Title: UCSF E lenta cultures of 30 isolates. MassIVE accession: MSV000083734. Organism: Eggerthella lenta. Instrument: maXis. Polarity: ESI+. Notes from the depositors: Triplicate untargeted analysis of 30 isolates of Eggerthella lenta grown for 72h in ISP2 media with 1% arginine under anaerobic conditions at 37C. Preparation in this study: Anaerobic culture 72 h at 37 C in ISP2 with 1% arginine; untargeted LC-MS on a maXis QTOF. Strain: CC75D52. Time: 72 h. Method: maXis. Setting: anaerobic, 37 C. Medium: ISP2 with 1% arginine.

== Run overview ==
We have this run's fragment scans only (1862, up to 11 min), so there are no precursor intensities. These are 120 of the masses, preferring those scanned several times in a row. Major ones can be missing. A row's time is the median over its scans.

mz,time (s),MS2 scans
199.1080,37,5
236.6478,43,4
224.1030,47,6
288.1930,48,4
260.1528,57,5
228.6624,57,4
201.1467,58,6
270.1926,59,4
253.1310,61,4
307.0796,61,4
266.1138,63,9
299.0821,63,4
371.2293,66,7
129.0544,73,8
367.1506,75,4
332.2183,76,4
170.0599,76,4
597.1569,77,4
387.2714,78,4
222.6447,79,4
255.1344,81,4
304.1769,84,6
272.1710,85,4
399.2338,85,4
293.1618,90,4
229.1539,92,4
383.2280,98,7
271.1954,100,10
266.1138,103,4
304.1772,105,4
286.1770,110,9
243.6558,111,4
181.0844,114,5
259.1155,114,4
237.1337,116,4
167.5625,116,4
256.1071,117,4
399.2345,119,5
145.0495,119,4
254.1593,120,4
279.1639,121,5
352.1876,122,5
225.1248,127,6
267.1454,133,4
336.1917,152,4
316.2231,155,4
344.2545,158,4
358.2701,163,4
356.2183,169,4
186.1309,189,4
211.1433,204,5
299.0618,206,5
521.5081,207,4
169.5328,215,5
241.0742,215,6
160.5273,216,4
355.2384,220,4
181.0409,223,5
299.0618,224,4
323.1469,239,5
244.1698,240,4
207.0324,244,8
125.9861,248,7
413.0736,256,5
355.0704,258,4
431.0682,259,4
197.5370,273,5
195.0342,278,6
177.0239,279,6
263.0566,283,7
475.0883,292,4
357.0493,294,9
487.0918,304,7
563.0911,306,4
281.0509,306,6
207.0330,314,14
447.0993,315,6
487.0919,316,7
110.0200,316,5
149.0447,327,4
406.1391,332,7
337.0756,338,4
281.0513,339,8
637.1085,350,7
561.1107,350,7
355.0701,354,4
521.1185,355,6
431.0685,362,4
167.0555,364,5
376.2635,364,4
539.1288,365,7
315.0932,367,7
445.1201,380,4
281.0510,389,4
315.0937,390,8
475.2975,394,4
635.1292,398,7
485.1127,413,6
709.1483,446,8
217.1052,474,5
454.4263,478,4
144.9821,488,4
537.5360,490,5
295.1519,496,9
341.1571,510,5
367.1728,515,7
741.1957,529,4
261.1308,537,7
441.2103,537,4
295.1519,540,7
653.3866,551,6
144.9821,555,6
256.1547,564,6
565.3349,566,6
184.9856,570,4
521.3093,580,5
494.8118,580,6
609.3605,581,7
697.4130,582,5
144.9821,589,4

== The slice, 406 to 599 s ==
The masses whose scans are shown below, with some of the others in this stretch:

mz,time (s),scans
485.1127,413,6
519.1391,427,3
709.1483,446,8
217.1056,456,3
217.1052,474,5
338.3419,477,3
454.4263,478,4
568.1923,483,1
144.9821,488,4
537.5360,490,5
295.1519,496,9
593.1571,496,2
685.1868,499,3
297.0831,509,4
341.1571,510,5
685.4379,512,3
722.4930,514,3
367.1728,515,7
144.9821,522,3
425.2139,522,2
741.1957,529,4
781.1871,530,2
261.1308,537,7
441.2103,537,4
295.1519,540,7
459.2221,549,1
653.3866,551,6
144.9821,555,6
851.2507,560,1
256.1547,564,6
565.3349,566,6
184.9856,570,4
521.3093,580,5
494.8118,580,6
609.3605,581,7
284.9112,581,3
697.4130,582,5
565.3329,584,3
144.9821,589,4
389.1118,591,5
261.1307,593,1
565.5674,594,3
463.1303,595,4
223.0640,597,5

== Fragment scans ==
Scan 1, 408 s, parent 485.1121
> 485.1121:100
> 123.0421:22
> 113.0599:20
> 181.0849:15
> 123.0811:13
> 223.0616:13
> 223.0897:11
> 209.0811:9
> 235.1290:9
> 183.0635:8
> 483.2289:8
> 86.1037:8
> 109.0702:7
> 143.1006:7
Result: The ion is C23H21F3N2NaO3S+. Another ion of the same compound would help confirm this. (p = 0.94)

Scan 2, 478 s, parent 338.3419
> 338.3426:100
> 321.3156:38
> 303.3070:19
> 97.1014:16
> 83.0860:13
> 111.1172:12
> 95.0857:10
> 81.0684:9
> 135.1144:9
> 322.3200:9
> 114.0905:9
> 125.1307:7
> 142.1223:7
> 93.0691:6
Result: C22H44NO+; most likely C22H43NO as [M+H]+. No structure assigned. (p = 0.96)

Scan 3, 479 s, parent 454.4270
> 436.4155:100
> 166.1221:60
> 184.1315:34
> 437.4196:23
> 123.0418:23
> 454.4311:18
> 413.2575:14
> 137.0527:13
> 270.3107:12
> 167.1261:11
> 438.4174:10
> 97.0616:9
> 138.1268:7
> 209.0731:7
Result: The ion is C28H56NO3+. (p = 0.97)

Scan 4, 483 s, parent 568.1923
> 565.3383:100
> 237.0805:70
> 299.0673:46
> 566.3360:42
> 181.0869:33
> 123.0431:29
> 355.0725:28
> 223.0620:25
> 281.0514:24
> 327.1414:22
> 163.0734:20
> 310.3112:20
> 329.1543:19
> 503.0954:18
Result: Unassigned.

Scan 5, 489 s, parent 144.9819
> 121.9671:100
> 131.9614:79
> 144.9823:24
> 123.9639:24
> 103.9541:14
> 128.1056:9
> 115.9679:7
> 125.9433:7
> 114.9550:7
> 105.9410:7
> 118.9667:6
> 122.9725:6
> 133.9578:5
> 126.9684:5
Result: Likely inorganic or metal-containing ion. (p = 0.80)

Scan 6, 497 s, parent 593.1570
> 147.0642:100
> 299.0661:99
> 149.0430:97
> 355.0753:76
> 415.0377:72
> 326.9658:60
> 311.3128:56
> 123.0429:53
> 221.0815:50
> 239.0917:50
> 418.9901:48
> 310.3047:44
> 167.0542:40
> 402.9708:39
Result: Likely siloxane background ion. This scan alone may not settle the call. (p = 0.93)

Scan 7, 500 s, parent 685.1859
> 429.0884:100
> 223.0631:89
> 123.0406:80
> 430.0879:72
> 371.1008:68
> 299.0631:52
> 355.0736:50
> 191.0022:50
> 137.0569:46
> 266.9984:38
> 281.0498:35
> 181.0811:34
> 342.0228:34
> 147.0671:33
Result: Unknown.

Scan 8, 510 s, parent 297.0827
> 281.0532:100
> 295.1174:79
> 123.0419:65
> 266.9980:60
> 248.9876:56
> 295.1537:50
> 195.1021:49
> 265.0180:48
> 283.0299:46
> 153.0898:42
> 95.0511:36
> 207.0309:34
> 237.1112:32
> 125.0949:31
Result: Likely siloxane background ion. (p = 0.54)

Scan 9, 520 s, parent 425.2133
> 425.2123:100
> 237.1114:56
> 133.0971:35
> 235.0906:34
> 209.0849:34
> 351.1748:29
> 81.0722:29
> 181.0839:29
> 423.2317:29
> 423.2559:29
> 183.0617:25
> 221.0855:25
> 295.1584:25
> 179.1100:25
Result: Fragments with one fitting formula: 133.0971 C5H13N2O2+.

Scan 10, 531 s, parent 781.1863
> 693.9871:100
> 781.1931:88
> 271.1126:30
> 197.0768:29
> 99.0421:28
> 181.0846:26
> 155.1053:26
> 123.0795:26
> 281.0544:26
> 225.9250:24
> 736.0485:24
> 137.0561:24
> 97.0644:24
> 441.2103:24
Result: Not annotated.

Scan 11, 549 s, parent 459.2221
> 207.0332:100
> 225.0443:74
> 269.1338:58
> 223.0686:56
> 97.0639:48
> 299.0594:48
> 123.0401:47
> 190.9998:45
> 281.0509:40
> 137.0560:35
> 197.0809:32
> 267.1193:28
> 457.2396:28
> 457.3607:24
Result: No confident match or formula.

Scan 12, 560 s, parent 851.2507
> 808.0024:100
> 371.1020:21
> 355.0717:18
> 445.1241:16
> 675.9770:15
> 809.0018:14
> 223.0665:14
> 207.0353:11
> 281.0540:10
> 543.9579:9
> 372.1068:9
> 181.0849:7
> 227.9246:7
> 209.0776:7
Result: Likely siloxane background ion. This scan alone may not settle the call. (p = 0.93)

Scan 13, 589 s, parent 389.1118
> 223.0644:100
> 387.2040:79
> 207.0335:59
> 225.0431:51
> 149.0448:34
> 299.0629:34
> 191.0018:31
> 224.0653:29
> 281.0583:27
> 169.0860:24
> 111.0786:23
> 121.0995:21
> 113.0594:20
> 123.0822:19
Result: Likely siloxane background ion. (p = 0.85)

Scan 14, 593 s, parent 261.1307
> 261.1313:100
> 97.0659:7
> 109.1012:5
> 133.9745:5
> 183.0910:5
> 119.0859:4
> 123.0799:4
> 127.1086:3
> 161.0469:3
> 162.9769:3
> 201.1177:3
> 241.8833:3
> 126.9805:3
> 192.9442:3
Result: Fragments with one fitting formula: 119.0859 C9H11+, 109.1012 C8H13+, 97.0659 C6H9O+.

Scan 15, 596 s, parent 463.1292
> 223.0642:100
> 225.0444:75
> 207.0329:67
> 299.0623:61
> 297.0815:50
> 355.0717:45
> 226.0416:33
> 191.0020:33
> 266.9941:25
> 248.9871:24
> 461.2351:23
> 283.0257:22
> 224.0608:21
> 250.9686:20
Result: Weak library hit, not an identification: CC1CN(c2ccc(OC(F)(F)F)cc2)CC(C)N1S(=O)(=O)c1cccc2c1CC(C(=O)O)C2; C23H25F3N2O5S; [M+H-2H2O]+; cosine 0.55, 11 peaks.

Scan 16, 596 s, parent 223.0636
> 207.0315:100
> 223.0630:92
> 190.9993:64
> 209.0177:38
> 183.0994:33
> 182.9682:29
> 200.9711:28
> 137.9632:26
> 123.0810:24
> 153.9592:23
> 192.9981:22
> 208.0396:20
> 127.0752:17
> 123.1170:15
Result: Unknown.

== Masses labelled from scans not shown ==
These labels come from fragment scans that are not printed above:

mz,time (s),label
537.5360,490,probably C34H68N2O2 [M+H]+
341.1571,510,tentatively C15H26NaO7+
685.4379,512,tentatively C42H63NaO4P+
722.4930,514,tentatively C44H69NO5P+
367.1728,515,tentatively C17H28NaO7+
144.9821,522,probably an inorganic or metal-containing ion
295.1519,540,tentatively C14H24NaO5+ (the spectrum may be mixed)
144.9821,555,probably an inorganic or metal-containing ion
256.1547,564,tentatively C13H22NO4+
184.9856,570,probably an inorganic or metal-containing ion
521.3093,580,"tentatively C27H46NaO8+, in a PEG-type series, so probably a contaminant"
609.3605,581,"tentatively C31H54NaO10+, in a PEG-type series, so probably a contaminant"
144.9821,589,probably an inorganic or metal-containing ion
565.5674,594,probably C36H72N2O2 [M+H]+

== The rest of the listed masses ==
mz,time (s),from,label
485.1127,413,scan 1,probably C23H21F3N2NaO3S+
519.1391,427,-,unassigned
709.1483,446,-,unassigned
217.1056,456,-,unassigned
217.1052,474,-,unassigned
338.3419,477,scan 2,probably C22H43NO [M+H]+
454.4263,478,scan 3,C28H56NO3+
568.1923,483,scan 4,unassigned
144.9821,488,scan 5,probably an inorganic or metal-containing ion
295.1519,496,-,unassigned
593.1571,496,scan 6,probably a siloxane background ion
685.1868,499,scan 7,unassigned
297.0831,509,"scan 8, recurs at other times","probably a siloxane background ion (perhaps background, or a peak's tail)"
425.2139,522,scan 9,unassigned
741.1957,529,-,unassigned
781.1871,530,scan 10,unassigned
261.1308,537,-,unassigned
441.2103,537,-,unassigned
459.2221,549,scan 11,unassigned
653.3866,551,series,"probably a PEG-type polymer or detergent, one of a series with steps of C2H4O"
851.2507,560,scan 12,probably a siloxane background ion
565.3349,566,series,"probably a PEG-type polymer or detergent, one of a series with steps of C2H4O"
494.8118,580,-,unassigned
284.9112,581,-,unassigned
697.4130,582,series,"probably a PEG-type polymer or detergent, one of a series with steps of C2H4O"
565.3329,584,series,"probably a PEG-type polymer or detergent, one of a series with steps of C2H4O"
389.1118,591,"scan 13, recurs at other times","probably a siloxane background ion (perhaps background, or a peak's tail)"
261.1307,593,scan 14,unassigned
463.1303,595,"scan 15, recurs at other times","unassigned (perhaps background, or a peak's tail)"
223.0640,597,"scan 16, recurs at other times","unassigned (perhaps background, or a peak's tail)"